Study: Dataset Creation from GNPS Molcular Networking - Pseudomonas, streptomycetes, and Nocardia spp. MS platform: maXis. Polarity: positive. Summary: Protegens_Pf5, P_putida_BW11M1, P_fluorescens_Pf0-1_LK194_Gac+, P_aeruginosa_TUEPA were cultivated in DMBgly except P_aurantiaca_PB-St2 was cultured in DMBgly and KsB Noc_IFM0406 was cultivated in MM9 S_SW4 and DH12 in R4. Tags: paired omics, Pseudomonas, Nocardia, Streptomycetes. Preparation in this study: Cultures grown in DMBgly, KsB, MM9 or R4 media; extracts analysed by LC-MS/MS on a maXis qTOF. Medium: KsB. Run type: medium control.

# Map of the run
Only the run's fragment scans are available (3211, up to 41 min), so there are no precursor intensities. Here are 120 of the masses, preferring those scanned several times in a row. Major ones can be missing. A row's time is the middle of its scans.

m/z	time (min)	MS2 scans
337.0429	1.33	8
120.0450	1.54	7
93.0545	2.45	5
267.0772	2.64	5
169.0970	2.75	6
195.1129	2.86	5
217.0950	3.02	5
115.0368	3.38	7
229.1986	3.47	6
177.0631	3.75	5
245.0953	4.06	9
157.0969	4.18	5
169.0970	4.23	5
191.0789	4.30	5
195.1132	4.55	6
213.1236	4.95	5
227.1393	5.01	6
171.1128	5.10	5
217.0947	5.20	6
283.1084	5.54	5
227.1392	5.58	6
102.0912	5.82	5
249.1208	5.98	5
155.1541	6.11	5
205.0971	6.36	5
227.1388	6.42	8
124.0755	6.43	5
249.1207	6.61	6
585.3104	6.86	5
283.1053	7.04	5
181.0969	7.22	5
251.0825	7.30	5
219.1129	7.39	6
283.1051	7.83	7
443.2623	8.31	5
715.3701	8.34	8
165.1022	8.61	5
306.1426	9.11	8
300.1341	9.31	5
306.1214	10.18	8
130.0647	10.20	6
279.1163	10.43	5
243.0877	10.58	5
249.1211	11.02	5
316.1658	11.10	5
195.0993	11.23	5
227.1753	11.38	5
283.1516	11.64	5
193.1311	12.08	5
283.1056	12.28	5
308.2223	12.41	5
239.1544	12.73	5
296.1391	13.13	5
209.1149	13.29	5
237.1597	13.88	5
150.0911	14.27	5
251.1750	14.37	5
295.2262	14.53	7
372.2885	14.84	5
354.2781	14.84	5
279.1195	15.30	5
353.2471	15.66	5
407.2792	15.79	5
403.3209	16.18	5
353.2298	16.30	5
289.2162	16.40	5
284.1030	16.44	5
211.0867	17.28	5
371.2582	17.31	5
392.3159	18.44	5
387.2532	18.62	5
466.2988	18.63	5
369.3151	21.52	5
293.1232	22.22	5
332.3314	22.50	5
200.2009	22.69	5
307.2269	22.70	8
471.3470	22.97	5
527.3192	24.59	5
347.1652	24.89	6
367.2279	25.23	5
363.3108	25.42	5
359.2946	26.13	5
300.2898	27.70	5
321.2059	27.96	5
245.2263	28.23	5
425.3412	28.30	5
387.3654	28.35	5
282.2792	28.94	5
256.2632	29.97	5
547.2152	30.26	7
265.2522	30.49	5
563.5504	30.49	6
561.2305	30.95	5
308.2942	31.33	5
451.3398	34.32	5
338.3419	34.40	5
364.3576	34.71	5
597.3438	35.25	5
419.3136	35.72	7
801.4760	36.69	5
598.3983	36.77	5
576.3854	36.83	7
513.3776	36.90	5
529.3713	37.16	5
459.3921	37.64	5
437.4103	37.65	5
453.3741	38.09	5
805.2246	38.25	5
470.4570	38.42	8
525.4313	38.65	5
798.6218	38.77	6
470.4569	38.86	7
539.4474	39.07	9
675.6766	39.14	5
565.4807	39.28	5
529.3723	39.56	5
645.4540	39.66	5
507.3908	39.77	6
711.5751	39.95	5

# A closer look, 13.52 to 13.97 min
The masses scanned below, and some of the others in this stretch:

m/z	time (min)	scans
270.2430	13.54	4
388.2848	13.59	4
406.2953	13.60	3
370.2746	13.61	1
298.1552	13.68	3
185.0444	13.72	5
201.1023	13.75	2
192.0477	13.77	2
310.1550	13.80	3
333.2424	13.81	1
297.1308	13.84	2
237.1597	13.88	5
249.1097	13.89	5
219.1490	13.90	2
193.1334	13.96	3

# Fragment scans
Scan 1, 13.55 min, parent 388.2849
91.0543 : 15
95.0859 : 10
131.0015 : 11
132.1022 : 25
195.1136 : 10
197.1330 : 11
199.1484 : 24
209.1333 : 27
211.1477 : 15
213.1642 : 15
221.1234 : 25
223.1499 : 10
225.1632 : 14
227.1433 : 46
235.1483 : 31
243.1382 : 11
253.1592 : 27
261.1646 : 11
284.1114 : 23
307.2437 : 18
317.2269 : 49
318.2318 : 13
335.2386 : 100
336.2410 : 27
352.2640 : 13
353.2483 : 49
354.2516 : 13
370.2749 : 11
Ion formula probably C24H38NO3+. Estimated probability 0.82.
Peak formulas, by exact mass: 370.2749: C24H36NO2+; 353.2483: C24H33O2+; 352.2640: C24H34NO+; 335.2386: C24H31O+; 317.2269: C24H29+; 307.2437: C23H31+; 243.1382: C16H19O2+; 227.1433: C16H19O+; 225.1632: C17H21+; 213.1642: C16H21+; 211.1477: C16H19+; 209.1333: C16H17+; 199.1484: C15H19+; 197.1330: C15H17+; 132.1022: C6H14NO2+; 95.0859: C7H11+; 91.0543: C7H7+
Structure candidates, most likely first: 10% CC(CCC(N)=O)C1CCC2C3C(=O)CC4CC(O)CCC4(C)C3CC(O)C12C as [M+H-H2O]+ (in silico); 4% CC(CCC(N)=O)C1CCC2C3C(=O)CC4CC(O)CCC4(C)C3C=CC12C as [M+H]+ (in silico); 86% something else

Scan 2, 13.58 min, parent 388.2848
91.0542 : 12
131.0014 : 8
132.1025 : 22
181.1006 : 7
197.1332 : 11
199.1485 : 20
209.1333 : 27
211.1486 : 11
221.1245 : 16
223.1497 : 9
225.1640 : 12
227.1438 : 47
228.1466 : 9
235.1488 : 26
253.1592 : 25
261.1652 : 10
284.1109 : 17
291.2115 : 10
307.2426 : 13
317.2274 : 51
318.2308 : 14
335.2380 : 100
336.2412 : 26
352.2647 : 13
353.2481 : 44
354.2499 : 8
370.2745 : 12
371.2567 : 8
Ion formula probably C24H38NO3+. Estimated probability 0.82. Class: Steroids and steroid derivatives.
Peak formulas, by exact mass: 370.2745: C24H36NO2+; 353.2481: C24H33O2+; 352.2647: C24H34NO+; 335.2380: C24H31O+; 317.2274: C24H29+; 307.2426: C23H31+; 291.2115: C22H27+; 227.1438: C16H19O+; 225.1640: C17H21+; 211.1486: C16H19+; 209.1333: C16H17+; 199.1485: C15H19+; 197.1332: C15H17+; 181.1006: C14H13+; 132.1025: C6H14NO2+; 91.0542: C7H7+
Structure candidates, most likely first: 10% CC(CCC(N)=O)C1CCC2C3C(=O)CC4CC(O)CCC4(C)C3CC(O)C12C as [M+H-H2O]+ (in silico); 4% CC(CCC(N)=O)C1CCC2C3C(=O)CC4CC(O)CCC4(C)C3C=CC12C as [M+H]+ (in silico); 86% something else

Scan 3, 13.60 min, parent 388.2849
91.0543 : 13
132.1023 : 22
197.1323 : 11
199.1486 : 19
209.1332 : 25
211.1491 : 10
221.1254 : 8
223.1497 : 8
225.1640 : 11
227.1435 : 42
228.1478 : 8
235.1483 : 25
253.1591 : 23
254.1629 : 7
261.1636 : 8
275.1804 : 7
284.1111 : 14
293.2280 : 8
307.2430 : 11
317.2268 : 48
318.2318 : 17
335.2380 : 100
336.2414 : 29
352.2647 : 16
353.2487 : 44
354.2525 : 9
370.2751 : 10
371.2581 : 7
Ion formula probably C24H38NO3+. Estimated probability 0.82.
Peak formulas, by exact mass: 371.2581: C24H35O3+; 370.2751: C24H36NO2+; 353.2487: C24H33O2+; 352.2647: C24H34NO+; 335.2380: C24H31O+; 317.2268: C24H29+; 307.2430: C23H31+; 293.2280: C22H29+; 275.1804: C21H23+; 227.1435: C16H19O+; 225.1640: C17H21+; 211.1491: C16H19+; 209.1332: C16H17+; 199.1486: C15H19+; 197.1323: C15H17+; 132.1023: C6H14NO2+; 91.0543: C7H7+
Structure candidates, most likely first: 10% CC(CCC(N)=O)C1CCC2C3C(=O)CC4CC(O)CCC4(C)C3CC(O)C12C as [M+H-H2O]+ (in silico); 4% CC(CCC(N)=O)C1CCC2C3C(=O)CC4CC(O)CCC4(C)C3C=CC12C as [M+H]+ (in silico); 86% something else

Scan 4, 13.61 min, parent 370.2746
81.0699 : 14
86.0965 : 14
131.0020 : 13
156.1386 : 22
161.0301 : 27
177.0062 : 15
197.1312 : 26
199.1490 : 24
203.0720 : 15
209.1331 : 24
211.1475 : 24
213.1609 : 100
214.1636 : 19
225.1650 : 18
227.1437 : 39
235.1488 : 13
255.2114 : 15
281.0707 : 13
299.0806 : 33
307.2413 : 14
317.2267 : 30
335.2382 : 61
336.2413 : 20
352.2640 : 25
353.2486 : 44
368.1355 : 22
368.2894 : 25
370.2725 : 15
Ion formula probably C24H36NO2+.

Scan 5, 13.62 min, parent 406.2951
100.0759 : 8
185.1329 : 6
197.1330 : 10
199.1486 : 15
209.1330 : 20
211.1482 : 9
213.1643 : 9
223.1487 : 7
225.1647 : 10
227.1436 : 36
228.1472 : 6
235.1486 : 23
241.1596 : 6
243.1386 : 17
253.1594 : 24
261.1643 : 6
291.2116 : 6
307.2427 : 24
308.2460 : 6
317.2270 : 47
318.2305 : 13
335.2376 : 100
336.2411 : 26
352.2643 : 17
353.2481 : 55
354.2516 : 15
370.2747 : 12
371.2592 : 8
Ion C24H40NO4+, likely [M+H]+ of C24H39NO4; structure open. Estimated probability 0.84. Class: Steroids and steroid derivatives.
Peak formulas, by exact mass: 371.2592: C24H35O3+; 370.2747: C24H36NO2+; 353.2481: C24H33O2+; 352.2643: C24H34NO+; 335.2376: C24H31O+; 317.2270: C24H29+; 307.2427: C23H31+; 291.2116: C22H27+; 223.1487: C17H19+; 213.1643: C16H21+; 211.1482: C16H19+; 209.1330: C16H17+; 199.1486: C15H19+; 197.1330: C15H17+; 185.1329: C14H17+; 100.0759: C5H10NO+
Structure candidates for C24H39NO4 [M+H]+, most likely first: 15% CC(CCC(N)=O)C1CCC2C3C(=O)CC4CC(O)CCC4(C)C3CC(O)C12C (in silico); 85% something else

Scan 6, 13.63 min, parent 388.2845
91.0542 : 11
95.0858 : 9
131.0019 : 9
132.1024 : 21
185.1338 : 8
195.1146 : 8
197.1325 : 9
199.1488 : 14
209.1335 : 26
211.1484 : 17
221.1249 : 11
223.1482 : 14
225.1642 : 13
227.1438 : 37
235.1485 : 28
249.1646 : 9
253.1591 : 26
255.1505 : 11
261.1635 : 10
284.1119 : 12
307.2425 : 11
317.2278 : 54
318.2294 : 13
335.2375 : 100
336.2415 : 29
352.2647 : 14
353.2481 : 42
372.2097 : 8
Ion formula probably C24H38NO3+. Estimated probability 0.82. Class: Steroids and steroid derivatives.
Peak formulas, by exact mass: 353.2481: C24H33O2+; 352.2647: C24H34NO+; 335.2375: C24H31O+; 317.2278: C24H29+; 307.2425: C23H31+; 227.1438: C16H19O+; 225.1642: C17H21+; 211.1484: C16H19+; 209.1335: C16H17+; 199.1488: C15H19+; 197.1325: C15H17+; 185.1338: C14H17+; 132.1024: C6H14NO2+; 95.0858: C7H11+; 91.0542: C7H7+
Structure candidates, most likely first: 10% CC(CCC(N)=O)C1CCC2C3C(=O)CC4CC(O)CCC4(C)C3CC(O)C12C as [M+H-H2O]+ (in silico); 4% CC(CCC(N)=O)C1CCC2C3C(=O)CC4CC(O)CCC4(C)C3C=CC12C as [M+H]+ (in silico); 86% something else

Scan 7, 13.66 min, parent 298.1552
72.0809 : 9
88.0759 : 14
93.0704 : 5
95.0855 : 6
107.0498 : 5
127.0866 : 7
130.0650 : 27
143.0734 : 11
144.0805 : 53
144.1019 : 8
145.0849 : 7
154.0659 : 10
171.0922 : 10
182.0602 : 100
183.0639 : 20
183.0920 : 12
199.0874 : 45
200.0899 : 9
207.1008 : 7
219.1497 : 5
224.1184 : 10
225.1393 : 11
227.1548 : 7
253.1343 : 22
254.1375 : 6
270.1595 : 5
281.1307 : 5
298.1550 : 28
Ion C17H20N3O2+, likely [M+H]+ of C17H19N3O2; structure open. Estimated probability 0.94.
Peak formulas, by exact mass: 298.1550: precursor; 270.1595: C16H20N3O+; 253.1343: C16H17N2O+; 227.1548: C15H19N2+; 225.1393: C15H17N2+; 224.1184: C14H14N3+; 199.0874: C12H11N2O+; 183.0920: C12H11N2+; 182.0602: C12H8NO+; 171.0922: C11H11N2+; 154.0659: C11H8N+; 144.1019: C7H14NO2+; 144.0805: C10H10N+; 143.0734: C10H9N+•; 130.0650: C9H8N+; 127.0866: C6H11N2O+; 107.0498: C7H7O+; 95.0855: C7H11+; 93.0704: C7H9+; 88.0759: C4H10NO+; 72.0809: C4H10N+
Structure candidates for C17H19N3O2 [M+H]+, most likely first: 38% CC(C)C1NC(=O)C2Cc3c([nH]c4ccccc34)CN2C1=O; 18% CCCN1CC(=O)N2Cc3[nH]c4ccccc4c3CC2C1=O; 44% something else

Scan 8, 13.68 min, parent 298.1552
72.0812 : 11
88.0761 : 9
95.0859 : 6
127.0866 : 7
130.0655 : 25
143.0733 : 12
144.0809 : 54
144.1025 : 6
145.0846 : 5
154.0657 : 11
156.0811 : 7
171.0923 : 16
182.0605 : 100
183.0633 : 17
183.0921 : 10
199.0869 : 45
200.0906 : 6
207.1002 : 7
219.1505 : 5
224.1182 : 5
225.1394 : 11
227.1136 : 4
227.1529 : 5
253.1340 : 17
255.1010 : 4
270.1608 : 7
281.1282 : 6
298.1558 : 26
Ion C17H20N3O2+, likely [M+H]+ of C17H19N3O2; structure open. Estimated probability 0.95.
Peak formulas, by exact mass: 298.1558: precursor; 281.1282: C17H17N2O2+; 270.1608: C16H20N3O+; 253.1340: C16H17N2O+; 225.1394: C15H17N2+; 224.1182: C14H14N3+; 199.0869: C12H11N2O+; 183.0921: C12H11N2+; 182.0605: C12H8NO+; 171.0923: C11H11N2+; 156.0811: C11H10N+; 154.0657: C11H8N+; 144.1025: C7H14NO2+; 144.0809: C10H10N+; 143.0733: C10H9N+•; 130.0655: C9H8N+; 127.0866: C6H11N2O+; 95.0859: C7H11+; 88.0761: C4H10NO+; 72.0812: C4H10N+
Structure candidates for C17H19N3O2 [M+H]+, most likely first: 38% CC(C)C1NC(=O)C2Cc3c([nH]c4ccccc34)CN2C1=O; 18% CCCN1CC(=O)N2Cc3[nH]c4ccccc4c3CC2C1=O; 44% something else

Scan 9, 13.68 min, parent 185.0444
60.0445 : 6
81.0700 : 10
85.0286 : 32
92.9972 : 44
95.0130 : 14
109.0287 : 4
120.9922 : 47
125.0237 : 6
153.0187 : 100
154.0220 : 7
Ion C8H9O5+, likely [M+H]+ of C8H8O5; structure open. Estimated probability 0.97.
Peak formulas, by exact mass: 153.0187: C7H5O4+; 125.0237: C6H5O3+; 109.0287: C6H5O2+; 95.0130: C5H3O2+; 85.0286: C4H5O2+
Structure candidates for C8H8O5 [M+H]+, most likely first: 6% dimethyl furan-2,4-dicarboxylate, COC(=O)c1coc(C(=O)OC)c1; 5% dimethyl furan-3,4-dicarboxylate, COC(=O)c1cocc1C(=O)OC; 4% methyl (2Z)-2-(3-methoxy-5-oxofuran-2-ylidene)acetate, COC(=O)C=C1OC(=O)C=C1OC; 85% something else

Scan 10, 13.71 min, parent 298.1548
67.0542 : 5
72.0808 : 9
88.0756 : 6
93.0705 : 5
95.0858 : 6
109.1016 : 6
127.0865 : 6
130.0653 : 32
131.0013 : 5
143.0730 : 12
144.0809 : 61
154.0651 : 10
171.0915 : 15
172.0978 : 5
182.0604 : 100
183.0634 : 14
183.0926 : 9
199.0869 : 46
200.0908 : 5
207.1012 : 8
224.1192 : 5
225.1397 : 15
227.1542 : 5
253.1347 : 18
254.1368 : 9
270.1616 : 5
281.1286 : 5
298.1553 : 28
Ion C17H20N3O2+, likely [M+H]+ of C17H19N3O2; structure open. Estimated probability 0.95.
Peak formulas, by exact mass: 298.1553: precursor; 281.1286: C17H17N2O2+; 270.1616: C16H20N3O+; 253.1347: C16H17N2O+; 227.1542: C15H19N2+; 225.1397: C15H17N2+; 224.1192: C14H14N3+; 199.0869: C12H11N2O+; 183.0926: C12H11N2+; 182.0604: C12H8NO+; 171.0915: C11H11N2+; 154.0651: C11H8N+; 144.0809: C10H10N+; 143.0730: C10H9N+•; 130.0653: C9H8N+; 127.0865: C6H11N2O+; 109.1016: C8H13+; 95.0858: C7H11+; 93.0705: C7H9+; 88.0756: C4H10NO+; 72.0808: C4H10N+; 67.0542: C5H7+
Structure candidates for C17H19N3O2 [M+H]+, most likely first: 38% CC(C)C1NC(=O)C2Cc3c([nH]c4ccccc34)CN2C1=O; 18% CCCN1CC(=O)N2Cc3[nH]c4ccccc4c3CC2C1=O; 44% something else

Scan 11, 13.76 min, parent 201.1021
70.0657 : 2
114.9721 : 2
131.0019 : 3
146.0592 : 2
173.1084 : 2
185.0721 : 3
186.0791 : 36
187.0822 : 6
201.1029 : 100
Ion C12H13N2O+, likely [M+H]+ of C12H12N2O; structure open. Estimated probability 0.76.
Peak formulas, by exact mass: 201.1029: precursor; 186.0791: C11H10N2O+•; 185.0721: C11H9N2O+; 173.1084: C11H13N2+; 70.0657: C4H8N+
Structure candidates for C12H12N2O [M+H]+, most likely first: 11% 8-hydroxy-2-methyl-b-carbolinium, CN1C=CC2=C3C=CC=C(O)C3NC2=C1; 10% Harmalol, CC1=NCCc2c1[nH]c1cc(O)ccc21; 5% 4-(5-ethylpyrazin-2-yl)phenol, CCc1cnc(-c2ccc(O)cc2)cn1; 74% something else

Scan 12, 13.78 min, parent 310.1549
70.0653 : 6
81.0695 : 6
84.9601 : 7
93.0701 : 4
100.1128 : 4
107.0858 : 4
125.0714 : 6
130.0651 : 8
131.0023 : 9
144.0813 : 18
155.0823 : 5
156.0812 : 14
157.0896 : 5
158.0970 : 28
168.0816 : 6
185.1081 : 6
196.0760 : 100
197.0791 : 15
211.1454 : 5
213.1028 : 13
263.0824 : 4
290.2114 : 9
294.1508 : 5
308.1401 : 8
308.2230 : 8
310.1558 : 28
Ion C18H20N3O2+, likely [M+H]+ of C18H19N3O2; structure open. Estimated probability 0.94. Class: Indoles and derivatives.
Peak formulas, by exact mass: 310.1558: precursor; 213.1028: C13H13N2O+; 196.0760: C13H10NO+; 185.1081: C12H13N2+; 168.0816: C12H10N+; 158.0970: C11H12N+; 156.0812: C11H10N+; 155.0823: C7H11N2O2+; 144.0813: C10H10N+; 130.0651: C9H8N+; 125.0714: C6H9N2O+; 107.0858: C8H11+; 100.1128: C6H14N+; 93.0701: C7H9+; 81.0695: C6H9+; 70.0653: C4H8N+
Structure candidates for C18H19N3O2 [M+H]+, most likely first: 52% CC1c2[nH]c3ccccc3c2CC2C(=O)N3CCCC3C(=O)N21; 6% C=CCN1CC(=O)N2C(Cc3c([nH]c4ccccc34)C2C)C1=O; 42% something else

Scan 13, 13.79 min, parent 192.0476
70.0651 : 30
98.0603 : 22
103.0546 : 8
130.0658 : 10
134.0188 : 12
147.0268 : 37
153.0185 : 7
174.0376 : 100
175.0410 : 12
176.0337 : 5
Ion C10H10NOS+, likely [M+H]+ of C10H9NOS; structure open. Estimated probability 0.95.
Peak formulas, by exact mass: 174.0376: C10H8NS+; 147.0268: C9H7S+; 134.0188: C8H6S+•; 130.0658: C9H8N+; 103.0546: C8H7+

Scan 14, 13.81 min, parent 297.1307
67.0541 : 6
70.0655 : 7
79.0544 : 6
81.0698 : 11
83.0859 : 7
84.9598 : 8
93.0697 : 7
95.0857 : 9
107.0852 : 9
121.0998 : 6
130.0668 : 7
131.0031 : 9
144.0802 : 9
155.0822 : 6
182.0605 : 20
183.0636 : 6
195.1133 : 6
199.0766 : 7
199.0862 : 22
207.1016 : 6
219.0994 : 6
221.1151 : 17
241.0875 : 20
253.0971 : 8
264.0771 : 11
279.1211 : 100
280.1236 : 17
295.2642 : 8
Ion formula probably C13H22NaO6+. Estimated probability 0.64.
Peak formulas, by exact mass: 279.1211: C13H20NaO5+; 221.1151: C11H18NaO3+; 219.0994: C11H16NaO3+; 207.1016: C12H15O3+; 107.0852: C8H11+; 95.0857: C7H11+; 93.0697: C7H9+; 83.0859: C6H11+; 81.0698: C6H9+; 79.0544: C6H7+; 67.0541: C5H7+

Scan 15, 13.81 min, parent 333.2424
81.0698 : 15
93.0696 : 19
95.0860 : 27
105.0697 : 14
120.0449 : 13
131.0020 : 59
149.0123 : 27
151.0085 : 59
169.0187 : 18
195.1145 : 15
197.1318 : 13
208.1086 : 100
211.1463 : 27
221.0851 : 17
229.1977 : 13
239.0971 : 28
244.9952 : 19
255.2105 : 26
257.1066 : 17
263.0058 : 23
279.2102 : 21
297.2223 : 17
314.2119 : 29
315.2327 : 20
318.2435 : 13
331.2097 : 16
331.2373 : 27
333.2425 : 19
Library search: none. No formula scored well. Losses from the precursor: H2O to 315.2327, 2 H2O to 297.2223. Fragments with one fitting formula: 105.0697 C8H9+, 95.0860 C7H11+, 93.0696 C7H9+, 81.0698 C6H9+.

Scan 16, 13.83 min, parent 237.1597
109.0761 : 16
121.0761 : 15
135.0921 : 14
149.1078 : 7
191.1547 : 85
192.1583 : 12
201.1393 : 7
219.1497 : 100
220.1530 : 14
Ion C13H21N2O2+, likely [M+H]+ of C13H20N2O2; structure open. Estimated probability 0.92.
Peak formulas, by exact mass: 219.1497: C13H19N2O+; 201.1393: C13H17N2+; 191.1547: C12H19N2+; 149.1078: C9H13N2+; 135.0921: C8H11N2+; 121.0761: C7H9N2+; 109.0761: C6H9N2+

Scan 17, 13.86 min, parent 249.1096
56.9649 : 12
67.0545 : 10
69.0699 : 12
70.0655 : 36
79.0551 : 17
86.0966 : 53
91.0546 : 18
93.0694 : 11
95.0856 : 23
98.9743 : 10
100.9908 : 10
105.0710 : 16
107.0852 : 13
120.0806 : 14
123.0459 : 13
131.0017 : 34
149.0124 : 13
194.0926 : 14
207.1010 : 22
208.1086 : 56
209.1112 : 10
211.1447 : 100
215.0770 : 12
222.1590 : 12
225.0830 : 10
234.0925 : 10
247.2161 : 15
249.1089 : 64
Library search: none. No formula scored well. Fragments with one fitting formula: 120.0806 C8H10N+, 107.0852 C8H11+, 95.0856 C7H11+, 93.0694 C7H9+, 91.0546 C7H7+, 86.0966 C5H12N+, 79.0551 C6H7+, 70.0655 C4H8N+, 69.0699 C5H9+, 67.0545 C5H7+.

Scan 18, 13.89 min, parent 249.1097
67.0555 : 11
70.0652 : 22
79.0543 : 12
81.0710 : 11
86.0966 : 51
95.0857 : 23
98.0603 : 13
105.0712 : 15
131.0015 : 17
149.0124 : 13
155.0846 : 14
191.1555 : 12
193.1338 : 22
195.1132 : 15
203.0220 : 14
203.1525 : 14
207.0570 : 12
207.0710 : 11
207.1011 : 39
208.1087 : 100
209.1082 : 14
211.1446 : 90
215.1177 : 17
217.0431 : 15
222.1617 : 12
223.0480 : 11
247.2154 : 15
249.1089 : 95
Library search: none. No formula scored well. Fragments with one fitting formula: 98.0603 C5H8NO+, 95.0857 C7H11+, 86.0966 C5H12N+, 79.0543 C6H7+, 70.0652 C4H8N+.

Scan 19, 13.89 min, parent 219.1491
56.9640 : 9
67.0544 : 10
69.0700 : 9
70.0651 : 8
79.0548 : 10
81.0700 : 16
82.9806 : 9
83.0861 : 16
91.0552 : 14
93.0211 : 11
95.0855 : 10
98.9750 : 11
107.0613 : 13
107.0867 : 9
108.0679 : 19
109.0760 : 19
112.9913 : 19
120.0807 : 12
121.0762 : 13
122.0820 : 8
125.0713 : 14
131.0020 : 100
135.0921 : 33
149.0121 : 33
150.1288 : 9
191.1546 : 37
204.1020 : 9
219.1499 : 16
Ion formula probably C13H19N2O+. Estimated probability 0.54.
Peak formulas, by exact mass: 219.1499: precursor; 191.1546: C12H19N2+; 150.1288: C10H16N+; 135.0921: C8H11N2+; 125.0713: C6H9N2O+; 121.0762: C7H9N2+; 120.0807: C8H10N+; 109.0760: C6H9N2+; 108.0679: C6H8N2+•; 107.0867: C8H11+; 107.0613: C6H7N2+; 95.0855: C7H11+; 93.0211: C5H3NO+•; 91.0552: C7H7+; 83.0861: C6H11+; 81.0700: C6H9+; 79.0548: C6H7+; 70.0651: C4H8N+; 69.0700: C5H9+; 67.0544: C5H7+

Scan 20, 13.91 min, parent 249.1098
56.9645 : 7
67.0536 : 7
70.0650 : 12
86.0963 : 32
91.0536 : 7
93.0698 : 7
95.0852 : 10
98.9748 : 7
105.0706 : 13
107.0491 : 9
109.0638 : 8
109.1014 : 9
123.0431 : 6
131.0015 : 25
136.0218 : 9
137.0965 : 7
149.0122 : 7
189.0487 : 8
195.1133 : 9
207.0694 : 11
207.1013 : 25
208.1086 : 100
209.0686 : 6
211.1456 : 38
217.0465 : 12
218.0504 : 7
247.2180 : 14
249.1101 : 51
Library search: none. No formula scored well. Fragments with one fitting formula: 137.0965 C9H13O+, 109.1014 C8H13+, 105.0706 C8H9+, 95.0852 C7H11+, 93.0698 C7H9+, 86.0963 C5H12N+, 70.0650 C4H8N+, 67.0536 C5H7+.

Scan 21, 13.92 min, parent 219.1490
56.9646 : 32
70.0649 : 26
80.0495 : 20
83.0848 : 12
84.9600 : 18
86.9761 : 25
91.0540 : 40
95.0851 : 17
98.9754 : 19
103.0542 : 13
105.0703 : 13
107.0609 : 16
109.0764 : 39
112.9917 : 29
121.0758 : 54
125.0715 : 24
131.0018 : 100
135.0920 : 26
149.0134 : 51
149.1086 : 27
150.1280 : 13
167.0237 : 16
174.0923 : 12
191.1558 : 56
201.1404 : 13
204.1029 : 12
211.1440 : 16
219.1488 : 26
Ion formula probably C13H19N2O+.

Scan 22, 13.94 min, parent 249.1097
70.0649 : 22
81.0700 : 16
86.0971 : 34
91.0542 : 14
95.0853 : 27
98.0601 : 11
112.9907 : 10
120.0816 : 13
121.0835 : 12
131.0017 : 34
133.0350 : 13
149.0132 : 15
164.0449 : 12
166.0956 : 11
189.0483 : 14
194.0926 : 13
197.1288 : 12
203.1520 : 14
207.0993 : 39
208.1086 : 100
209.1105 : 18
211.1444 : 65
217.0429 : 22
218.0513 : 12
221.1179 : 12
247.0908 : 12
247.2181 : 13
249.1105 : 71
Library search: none. No formula scored well. Losses from the precursor: C2H2O to 207.0993. Fragments with one fitting formula: 98.0601 C5H8NO+, 95.0853 C7H11+, 91.0542 C7H7+, 86.0971 C5H12N+, 81.0700 C6H9+, 70.0649 C4H8N+.

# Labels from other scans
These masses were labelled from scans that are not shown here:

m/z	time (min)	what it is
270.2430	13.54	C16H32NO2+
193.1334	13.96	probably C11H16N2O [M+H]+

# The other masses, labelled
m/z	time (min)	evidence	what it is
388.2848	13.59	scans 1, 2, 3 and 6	tentatively C24H38NO3+
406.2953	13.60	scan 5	probably C24H39NO4 [M+H]+
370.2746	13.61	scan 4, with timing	probably [M+H-2H2O]+ of the molecule that gives 406.2953 (C24H39NO4)
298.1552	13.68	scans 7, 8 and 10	probably C17H19N3O2 [M+H]+
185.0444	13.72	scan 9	probably C8H8O5 [M+H]+
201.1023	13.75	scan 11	probably C12H12N2O [M+H]+
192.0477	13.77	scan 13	probably C10H9NOS [M+H]+
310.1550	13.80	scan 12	probably C18H19N3O2 [M+H]+
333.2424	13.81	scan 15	no label
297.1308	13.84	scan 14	tentatively C13H22NaO6+
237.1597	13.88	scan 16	probably C13H20N2O2 [M+H]+
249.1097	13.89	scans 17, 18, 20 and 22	no label
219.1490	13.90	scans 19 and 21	tentatively C13H19N2O+

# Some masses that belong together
- At 13.60 min, 2 masses probably come from one molecule, C24H39NO4: 406.2953 [M+H]+ and 370.2746 [M+H-2H2O]+.